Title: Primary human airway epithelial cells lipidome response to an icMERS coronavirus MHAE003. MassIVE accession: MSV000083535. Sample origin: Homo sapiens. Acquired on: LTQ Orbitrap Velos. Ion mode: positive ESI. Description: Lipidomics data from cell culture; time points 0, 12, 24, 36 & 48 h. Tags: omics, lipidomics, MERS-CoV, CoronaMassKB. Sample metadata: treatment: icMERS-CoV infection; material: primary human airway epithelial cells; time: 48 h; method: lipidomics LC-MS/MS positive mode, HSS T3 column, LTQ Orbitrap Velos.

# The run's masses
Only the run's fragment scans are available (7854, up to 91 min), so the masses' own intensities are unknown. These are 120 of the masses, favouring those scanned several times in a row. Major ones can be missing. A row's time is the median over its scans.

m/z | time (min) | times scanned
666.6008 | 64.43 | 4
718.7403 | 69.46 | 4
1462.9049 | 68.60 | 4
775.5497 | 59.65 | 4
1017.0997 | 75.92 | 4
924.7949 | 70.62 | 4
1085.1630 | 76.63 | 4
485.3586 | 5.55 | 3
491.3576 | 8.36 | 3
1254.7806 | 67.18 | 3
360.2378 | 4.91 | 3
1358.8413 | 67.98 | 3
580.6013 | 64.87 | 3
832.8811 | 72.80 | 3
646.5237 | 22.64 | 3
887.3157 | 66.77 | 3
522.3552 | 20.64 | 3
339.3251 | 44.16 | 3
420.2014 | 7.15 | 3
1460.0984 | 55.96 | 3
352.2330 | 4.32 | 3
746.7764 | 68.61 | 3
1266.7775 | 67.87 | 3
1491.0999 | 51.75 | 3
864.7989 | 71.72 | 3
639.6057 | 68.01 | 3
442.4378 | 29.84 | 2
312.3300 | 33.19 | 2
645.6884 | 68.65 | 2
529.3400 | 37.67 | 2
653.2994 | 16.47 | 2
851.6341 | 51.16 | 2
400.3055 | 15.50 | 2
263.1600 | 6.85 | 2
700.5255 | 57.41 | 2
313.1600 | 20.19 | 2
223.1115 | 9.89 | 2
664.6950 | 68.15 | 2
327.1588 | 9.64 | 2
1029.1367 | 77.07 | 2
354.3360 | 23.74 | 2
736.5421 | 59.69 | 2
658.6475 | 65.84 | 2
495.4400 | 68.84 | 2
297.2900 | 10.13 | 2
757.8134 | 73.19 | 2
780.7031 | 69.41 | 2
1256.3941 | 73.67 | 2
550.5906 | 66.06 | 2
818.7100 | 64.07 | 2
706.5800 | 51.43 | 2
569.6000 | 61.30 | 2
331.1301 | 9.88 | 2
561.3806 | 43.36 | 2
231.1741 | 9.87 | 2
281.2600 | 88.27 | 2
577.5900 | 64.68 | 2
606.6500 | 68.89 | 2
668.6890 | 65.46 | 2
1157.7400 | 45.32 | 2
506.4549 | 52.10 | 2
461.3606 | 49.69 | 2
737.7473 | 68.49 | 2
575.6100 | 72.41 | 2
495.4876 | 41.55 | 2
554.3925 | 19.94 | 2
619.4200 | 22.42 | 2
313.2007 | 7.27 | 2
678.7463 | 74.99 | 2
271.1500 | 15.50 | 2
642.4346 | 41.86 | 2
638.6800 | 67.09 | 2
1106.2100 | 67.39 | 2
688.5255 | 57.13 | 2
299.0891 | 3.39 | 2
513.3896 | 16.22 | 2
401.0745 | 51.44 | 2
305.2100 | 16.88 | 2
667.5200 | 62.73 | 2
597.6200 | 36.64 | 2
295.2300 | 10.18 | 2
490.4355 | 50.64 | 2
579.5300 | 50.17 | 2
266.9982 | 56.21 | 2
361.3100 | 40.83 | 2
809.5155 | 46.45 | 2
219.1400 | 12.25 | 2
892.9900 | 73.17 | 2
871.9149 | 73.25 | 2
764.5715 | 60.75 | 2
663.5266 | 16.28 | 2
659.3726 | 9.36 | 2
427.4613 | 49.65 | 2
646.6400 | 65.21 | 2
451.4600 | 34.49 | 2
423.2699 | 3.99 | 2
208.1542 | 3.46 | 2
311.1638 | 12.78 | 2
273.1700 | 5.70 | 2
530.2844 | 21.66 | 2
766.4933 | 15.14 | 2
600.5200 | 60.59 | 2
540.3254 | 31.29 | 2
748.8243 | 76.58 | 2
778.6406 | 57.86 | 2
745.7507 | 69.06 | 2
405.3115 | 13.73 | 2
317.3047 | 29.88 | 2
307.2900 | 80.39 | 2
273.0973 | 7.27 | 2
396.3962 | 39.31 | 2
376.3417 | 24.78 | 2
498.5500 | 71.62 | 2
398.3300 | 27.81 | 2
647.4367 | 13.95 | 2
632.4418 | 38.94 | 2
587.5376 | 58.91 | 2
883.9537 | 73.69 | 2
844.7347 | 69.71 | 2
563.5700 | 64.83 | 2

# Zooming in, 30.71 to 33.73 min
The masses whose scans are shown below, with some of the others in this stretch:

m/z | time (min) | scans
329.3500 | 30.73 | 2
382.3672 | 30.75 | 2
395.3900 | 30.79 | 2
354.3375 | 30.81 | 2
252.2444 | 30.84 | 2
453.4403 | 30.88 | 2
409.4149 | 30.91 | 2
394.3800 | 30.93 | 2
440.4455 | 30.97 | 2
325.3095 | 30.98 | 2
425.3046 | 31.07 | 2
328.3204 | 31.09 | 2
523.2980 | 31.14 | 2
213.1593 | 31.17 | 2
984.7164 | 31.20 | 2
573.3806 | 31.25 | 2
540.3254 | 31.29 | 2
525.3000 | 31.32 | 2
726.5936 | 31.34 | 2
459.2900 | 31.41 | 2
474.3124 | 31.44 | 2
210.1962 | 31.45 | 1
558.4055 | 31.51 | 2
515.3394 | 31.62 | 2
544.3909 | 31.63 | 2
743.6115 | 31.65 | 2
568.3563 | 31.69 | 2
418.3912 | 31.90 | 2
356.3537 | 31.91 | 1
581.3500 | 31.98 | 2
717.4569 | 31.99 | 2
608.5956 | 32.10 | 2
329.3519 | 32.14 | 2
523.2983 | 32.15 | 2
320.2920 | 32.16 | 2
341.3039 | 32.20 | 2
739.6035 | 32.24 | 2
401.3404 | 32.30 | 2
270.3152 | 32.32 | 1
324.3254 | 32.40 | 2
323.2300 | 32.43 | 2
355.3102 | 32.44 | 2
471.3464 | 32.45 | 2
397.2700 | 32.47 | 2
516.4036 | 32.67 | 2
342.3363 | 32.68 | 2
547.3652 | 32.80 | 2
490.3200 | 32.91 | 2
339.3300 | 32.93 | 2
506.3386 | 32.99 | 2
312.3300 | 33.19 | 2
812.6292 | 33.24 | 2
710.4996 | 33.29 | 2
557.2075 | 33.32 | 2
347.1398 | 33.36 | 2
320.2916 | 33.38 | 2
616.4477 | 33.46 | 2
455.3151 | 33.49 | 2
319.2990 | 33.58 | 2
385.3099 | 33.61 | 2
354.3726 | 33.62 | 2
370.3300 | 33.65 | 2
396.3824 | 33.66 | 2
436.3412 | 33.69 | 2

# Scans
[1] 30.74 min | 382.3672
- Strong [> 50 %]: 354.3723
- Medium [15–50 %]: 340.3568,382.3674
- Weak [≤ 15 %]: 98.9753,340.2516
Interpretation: Composition C24H48NO2+; not identified further.
Peak assignments:
- 340.3568 = C22H46NO+ loss of C2H2O
- 354.3723 = C23H48NO+ loss of CO
- 382.3674 = C24H48NO2+ precursor

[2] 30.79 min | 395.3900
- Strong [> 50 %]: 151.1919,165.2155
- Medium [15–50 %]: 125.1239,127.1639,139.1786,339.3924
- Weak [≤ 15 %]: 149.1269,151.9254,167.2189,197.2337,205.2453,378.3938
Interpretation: Composition C26H51O2+; not identified further. This scan alone may not settle the call. Some main peaks are unassigned, so the spectrum may be mixed.

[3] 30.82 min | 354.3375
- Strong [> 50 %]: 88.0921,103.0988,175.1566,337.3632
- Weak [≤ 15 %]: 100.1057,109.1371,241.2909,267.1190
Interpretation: Composition C22H44NO2+; not identified further. This scan alone may not settle the call.

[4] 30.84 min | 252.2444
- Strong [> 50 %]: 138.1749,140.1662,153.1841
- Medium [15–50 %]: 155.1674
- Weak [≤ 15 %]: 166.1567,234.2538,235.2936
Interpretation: Composition C15H30N3+; not identified further. This scan alone may not settle the call. Some main peaks are unassigned, so the spectrum may be mixed.

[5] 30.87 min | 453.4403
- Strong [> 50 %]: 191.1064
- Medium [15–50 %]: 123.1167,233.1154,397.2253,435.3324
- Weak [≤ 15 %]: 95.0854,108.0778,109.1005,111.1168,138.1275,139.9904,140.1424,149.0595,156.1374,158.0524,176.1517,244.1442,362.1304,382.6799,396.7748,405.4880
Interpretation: Ion formula probably C28H57N2O2+. This ion alone may not settle the call.

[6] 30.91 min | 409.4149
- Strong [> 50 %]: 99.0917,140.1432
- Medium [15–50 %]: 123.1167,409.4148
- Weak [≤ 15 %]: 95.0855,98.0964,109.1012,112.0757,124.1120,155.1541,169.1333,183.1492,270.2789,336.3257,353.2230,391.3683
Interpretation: By mass alone: 155.1541 C9H19N2+, 140.1432 C9H18N+, 123.1167 C9H15+, 99.0917 C5H11N2+, 98.0964 C6H12N+. Tentative formulas, best first: C26H53N2O+, score 0.32. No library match.

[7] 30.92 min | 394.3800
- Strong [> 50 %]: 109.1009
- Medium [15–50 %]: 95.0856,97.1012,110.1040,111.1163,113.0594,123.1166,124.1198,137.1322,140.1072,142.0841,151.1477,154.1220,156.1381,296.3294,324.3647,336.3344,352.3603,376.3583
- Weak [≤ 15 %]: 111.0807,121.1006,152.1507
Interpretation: By mass alone: 151.1477 C11H19+, 140.1072 C8H14NO+, 137.1322 C10H17+, 123.1166 C9H15+, 121.1006 C9H13+, 111.1163 C8H15+, 111.0807 C7H11O+, 109.1009 C8H13+, 97.1012 C7H13+, 95.0856 C7H11+. Tentative formulas, best first: C24H48N3O+, score 0.40. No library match.

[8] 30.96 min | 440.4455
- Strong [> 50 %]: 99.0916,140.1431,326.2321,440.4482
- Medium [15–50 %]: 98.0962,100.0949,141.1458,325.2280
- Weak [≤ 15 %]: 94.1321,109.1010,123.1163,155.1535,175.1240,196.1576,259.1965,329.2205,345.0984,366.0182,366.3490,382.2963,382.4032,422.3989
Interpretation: Ion formula probably C28H58NO2+. This scan alone may not settle the call. Some main peaks are unassigned, so the spectrum may be mixed.

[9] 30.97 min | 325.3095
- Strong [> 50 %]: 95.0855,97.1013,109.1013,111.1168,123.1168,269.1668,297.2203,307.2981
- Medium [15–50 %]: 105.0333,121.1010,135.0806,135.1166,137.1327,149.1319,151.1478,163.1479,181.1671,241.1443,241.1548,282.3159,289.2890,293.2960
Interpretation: C21H41O2+; most likely C21H40O2 as [M+H]+. No structure assigned.
Peak assignments:
- 95.0855 = C7H11+
- 97.1013 = C7H13+
- 109.1013 = C8H13+
- 111.1168 = C8H15+
- 121.1010 = C9H13+
- 123.1168 = C9H15+
- 135.1166 = C10H15+
- 137.1327 = C10H17+ loss of C11H24O2
- 149.1319 = C11H17+
- 151.1478 = C11H19+ loss of C10H22O2
- 163.1479 = C12H19+
- 289.2890 = C21H37+ loss of 2 H2O
- 307.2981 = C21H39O+ loss of H2O

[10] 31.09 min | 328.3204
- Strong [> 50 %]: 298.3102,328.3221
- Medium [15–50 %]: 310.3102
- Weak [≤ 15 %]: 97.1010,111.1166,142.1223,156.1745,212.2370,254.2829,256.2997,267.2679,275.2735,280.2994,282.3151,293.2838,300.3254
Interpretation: C20H42NO2+; most likely C20H41NO2 as [M+H]+. No structure assigned.
Peak assignments:
- 97.1010 = C7H13+
- 142.1223 = C8H16NO+ loss of C12H26O
- 156.1745 = C10H22N+ loss of C10H20O2
- 212.2370 = C14H30N+ loss of C6H12O2
- 254.2829 = C17H36N+ loss of C3H6O2
- 256.2997 = C17H38N+ loss of C3H4O2
- 267.2679 = C18H35O+ loss of C2H7NO
- 280.2994 = C19H38N+ loss of CH4O2
- 282.3151 = C19H40N+ loss of CH2O2
- 298.3102 = C19H40NO+ loss of CH2O
- 300.3254 = C19H42NO+ loss of CO
- 310.3102 = C20H40NO+ loss of H2O
- 328.3221 = C20H42NO2+ precursor

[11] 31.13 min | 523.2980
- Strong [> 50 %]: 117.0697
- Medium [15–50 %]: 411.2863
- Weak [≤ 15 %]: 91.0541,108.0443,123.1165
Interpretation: By mass alone: 117.0697 C9H9+, 91.0541 C7H7+. No formula scored well. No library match.

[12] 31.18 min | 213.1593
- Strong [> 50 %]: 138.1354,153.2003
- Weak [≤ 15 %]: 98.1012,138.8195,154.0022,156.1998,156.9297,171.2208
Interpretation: Composition C11H21N2O2+; not identified further. This scan alone may not settle the call. Some main peaks are unassigned, so the spectrum may be mixed.

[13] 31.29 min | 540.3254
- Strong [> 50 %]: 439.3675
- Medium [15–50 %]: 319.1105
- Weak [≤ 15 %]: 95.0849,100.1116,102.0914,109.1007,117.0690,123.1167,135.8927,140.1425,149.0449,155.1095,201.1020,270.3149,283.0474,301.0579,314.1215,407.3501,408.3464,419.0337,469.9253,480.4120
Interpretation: By mass alone: 140.1425 C9H18N+, 123.1167 C9H15+, 117.0690 C9H9+, 109.1007 C8H13+, 100.1116 C6H14N+, 95.0849 C7H11+. No formula scored well. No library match.

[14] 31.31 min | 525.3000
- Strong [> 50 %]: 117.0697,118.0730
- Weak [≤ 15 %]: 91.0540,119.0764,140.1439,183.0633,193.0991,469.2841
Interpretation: By mass alone: 117.0697 C9H9+, 91.0540 C7H7+. No formula scored well. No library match.

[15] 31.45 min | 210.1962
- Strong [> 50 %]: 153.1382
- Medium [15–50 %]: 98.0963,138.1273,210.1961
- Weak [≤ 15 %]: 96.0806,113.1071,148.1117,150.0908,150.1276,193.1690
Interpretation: C12H24N3+; most likely C12H23N3 as [M+H]+. No structure assigned.
Peak assignments:
- 96.0806 = C6H10N+ loss of C6H14N2
- 98.0963 = C6H12N+ loss of C6H12N2
- 113.1071 = C6H13N2+ loss of C6H11N
- 138.1273 = C9H16N+ loss of C3H8N2
- 153.1382 = C9H17N2+ loss of C3H7N
- 193.1690 = C12H21N2+ loss of NH3
- 210.1961 = C12H24N3+ precursor

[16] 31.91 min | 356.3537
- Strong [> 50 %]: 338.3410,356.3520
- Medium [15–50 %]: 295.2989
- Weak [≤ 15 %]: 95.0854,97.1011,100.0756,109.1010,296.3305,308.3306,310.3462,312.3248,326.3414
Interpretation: Ion formula probably C22H46NO2+. This scan alone may not settle the call.
Peak assignments:
- 95.0854 = C7H11+
- 97.1011 = C7H13+
- 100.0756 = C5H10NO+
- 295.2989 = C20H39O+ loss of C2H7NO
- 296.3305 = C20H42N+ loss of C2H4O2
- 308.3306 = C21H42N+ loss of CH4O2
- 310.3462 = C21H44N+ loss of CH2O2
- 326.3414 = C21H44NO+ loss of CH2O
- 338.3410 = C22H44NO+ loss of H2O
- 356.3520 = C22H46NO2+ precursor

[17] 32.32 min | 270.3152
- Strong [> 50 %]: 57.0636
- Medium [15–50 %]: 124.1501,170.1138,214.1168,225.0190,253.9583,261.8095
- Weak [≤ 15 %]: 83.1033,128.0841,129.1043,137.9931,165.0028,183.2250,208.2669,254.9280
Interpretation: Composition C18H40N+; not identified further. Some main peaks are unassigned, so the spectrum may be mixed.

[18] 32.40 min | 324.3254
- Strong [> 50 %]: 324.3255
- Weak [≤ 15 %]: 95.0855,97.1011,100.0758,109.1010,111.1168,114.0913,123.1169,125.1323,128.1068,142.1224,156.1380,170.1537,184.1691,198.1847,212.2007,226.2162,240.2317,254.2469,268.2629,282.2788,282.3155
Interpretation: [M+H]+ of C21H41NO. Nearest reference: *NCCCCC with * = one 16:1 acyl chain; the fit is partial. Double-bond position and branching are not determined.
Peak assignments:
- 95.0855 = C7H11+
- 97.1011 = C7H13+
- 100.0758 = C5H10NO+
- 109.1010 = C8H13+
- 111.1168 = C8H15+
- 114.0913 = C6H12NO+
- 123.1169 = C9H15+
- 128.1068 = C7H14NO+ loss of C14H28
- 142.1224 = C8H16NO+ loss of C13H26
- 156.1380 = C9H18NO+ loss of C12H24
- 170.1537 = C10H20NO+ loss of C11H22
- 184.1691 = C11H22NO+ loss of C10H20
- 198.1847 = C12H24NO+ loss of C9H18
- 212.2007 = C13H26NO+ loss of C8H16
- 226.2162 = C14H28NO+ loss of C7H14
- 240.2317 = C15H30NO+ loss of C6H12
- 254.2469 = C16H32NO+ loss of C5H10
- 268.2629 = C17H34NO+ loss of C4H8
- 282.2788 = C18H36NO+ loss of C3H6
- 282.3155 = C19H40N+ loss of C2H2O
- 324.3255 = C21H42NO+ precursor

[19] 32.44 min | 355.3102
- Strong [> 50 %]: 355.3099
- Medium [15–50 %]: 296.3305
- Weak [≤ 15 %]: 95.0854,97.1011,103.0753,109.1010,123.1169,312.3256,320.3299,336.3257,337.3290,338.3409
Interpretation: By mass alone: 97.1011 C7H13+, 95.0854 C7H11+. No formula scored well. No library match.

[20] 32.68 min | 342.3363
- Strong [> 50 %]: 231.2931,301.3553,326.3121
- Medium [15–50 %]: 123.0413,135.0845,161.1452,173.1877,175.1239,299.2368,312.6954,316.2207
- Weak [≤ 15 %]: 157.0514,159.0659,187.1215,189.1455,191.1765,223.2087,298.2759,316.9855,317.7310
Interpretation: Ion formula probably C21H44NO2+. This scan alone may not settle the call. Some main peaks are unassigned, so the spectrum may be mixed.

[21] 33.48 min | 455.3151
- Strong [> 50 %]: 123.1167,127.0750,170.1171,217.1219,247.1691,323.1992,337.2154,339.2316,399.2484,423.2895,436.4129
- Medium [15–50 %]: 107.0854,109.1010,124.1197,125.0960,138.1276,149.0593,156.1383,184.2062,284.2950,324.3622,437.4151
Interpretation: Ion formula probably C29H43O4+.
Peak assignments:
- 107.0854 = C8H11+
- 109.1010 = C8H13+
- 123.1167 = C9H15+
- 125.0960 = C8H13O+
- 127.0750 = C7H11O2+
- 149.0593 = C9H9O2+
- 217.1219 = C14H17O2+
- 247.1691 = C16H23O2+
- 323.1992 = C22H27O2+ loss of C7H16O2
- 337.2154 = C23H29O2+ loss of C6H14O2
- 339.2316 = C23H31O2+ loss of C6H12O2
- 423.2895 = C28H39O3+ loss of CH4O

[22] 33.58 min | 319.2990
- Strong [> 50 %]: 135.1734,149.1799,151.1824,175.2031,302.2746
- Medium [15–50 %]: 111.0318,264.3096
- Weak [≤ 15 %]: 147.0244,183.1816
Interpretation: Composition C22H39O+; not identified further. This scan alone may not settle the call. Some main peaks are unassigned, so the spectrum may be mixed.

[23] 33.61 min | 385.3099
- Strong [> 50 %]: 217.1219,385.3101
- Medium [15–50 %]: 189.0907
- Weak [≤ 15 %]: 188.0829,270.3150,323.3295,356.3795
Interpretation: Tentative formulas, best first: C26H41O2+, score 0.53. Assuming C26H41O2+: assigned product ions: 217.1219 C14H17O2+, 189.0907 C12H13O2+. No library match.

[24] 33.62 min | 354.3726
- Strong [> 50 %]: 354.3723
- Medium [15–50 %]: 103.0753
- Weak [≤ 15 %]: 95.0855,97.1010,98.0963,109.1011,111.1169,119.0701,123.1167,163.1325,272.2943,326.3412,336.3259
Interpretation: Ion formula probably C23H48NO+. This scan alone may not settle the call.

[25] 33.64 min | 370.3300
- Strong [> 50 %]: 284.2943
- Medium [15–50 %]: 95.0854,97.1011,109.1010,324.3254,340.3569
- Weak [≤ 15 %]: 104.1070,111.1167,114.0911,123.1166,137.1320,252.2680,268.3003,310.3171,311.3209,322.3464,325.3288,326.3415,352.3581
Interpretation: C22H44NO3+; most likely C22H43NO3 as [M+H]+. No structure assigned.
Peak assignments:
- 95.0854 = C7H11+
- 97.1011 = C7H13+
- 109.1010 = C8H13+
- 111.1167 = C8H15+
- 114.0911 = C6H12NO+
- 123.1166 = C9H15+
- 137.1320 = C10H17+
- 252.2680 = C17H34N+ loss of C5H10O3
- 284.2943 = C18H38NO+ loss of C4H6O2
- 324.3254 = C21H42NO+ loss of CH2O2

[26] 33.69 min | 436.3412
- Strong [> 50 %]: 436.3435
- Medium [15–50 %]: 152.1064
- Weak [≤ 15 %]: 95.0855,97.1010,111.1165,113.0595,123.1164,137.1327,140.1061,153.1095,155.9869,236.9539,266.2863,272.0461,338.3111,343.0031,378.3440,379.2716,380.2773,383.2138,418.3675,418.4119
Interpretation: Ion formula probably C26H46NO4+.
Peak assignments:
- 95.0855 = C7H11+
- 97.1010 = C7H13+
- 111.1165 = C8H15+
- 113.0595 = C6H9O2+
- 123.1164 = C9H15+
- 137.1327 = C10H17+
- 140.1061 = C8H14NO+
- 152.1064 = C9H14NO+
- 379.2716 = C22H37NO4+•
- 380.2773 = C22H38NO4+ loss of C4H8
- 436.3435 = C26H46NO4+ precursor

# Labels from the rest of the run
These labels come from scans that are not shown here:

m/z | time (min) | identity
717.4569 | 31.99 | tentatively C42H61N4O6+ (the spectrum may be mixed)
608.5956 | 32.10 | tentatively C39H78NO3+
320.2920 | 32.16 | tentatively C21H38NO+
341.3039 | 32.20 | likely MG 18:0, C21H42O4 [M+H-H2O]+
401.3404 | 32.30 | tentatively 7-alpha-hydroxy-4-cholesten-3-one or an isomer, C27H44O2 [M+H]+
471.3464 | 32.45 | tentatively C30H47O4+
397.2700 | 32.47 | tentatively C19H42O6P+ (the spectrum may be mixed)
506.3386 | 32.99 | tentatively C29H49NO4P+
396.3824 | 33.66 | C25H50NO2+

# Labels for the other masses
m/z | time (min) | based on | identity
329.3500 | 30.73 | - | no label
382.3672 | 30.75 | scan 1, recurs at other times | C24H48NO2+ (perhaps background, or a peak's tail)
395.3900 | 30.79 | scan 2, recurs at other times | probably C26H51O2+ (the spectrum may be mixed) (perhaps background, or a peak's tail)
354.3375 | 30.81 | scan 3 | probably C22H44NO2+
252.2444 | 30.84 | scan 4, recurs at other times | probably C15H30N3+ (the spectrum may be mixed) (perhaps background, or a peak's tail)
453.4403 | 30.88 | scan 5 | tentatively C28H57N2O2+
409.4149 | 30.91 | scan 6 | no label
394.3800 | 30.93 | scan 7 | no label
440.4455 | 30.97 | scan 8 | tentatively C28H58NO2+ (the spectrum may be mixed)
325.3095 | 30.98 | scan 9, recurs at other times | probably C21H40O2 [M+H]+ (perhaps background, or a peak's tail)
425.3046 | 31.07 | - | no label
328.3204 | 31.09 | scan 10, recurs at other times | probably C20H41NO2 [M+H]+ (perhaps background, or a peak's tail)
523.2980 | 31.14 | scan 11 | no label
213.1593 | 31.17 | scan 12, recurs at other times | probably C11H21N2O2+ (the spectrum may be mixed) (perhaps background, or a peak's tail)
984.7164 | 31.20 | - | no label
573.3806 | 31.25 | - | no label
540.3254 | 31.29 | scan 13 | no label
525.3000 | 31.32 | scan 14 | no label
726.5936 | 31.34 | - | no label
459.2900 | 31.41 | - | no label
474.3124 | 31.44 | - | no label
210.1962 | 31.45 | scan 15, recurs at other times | probably C12H23N3 [M+H]+ (perhaps background, or a peak's tail)
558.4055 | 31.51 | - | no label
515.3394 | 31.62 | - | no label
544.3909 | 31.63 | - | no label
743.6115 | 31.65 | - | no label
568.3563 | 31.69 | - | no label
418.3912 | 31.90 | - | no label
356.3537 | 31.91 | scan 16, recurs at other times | tentatively C22H46NO2+ (perhaps background, or a peak's tail)
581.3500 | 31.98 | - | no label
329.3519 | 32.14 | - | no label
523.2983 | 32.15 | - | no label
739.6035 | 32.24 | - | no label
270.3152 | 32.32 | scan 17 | probably C18H40N+ (the spectrum may be mixed)
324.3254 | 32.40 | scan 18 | probably C21H41NO [M+H]+
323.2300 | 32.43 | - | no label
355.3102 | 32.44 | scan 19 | no label
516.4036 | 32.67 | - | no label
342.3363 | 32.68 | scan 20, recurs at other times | tentatively C21H44NO2+ (the spectrum may be mixed) (perhaps background, or a peak's tail)
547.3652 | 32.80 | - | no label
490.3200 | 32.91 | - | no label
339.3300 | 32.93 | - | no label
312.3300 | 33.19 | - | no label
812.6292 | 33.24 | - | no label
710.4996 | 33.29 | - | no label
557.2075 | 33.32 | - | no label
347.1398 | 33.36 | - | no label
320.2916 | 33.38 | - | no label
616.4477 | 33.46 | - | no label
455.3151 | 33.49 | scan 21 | tentatively C29H43O4+
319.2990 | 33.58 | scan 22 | probably C22H39O+ (the spectrum may be mixed)
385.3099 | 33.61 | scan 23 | no label
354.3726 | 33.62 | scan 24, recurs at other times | tentatively C23H48NO+ (perhaps background, or a peak's tail)
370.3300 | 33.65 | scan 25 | probably C22H43NO3 [M+H]+
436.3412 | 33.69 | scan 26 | tentatively C26H46NO4+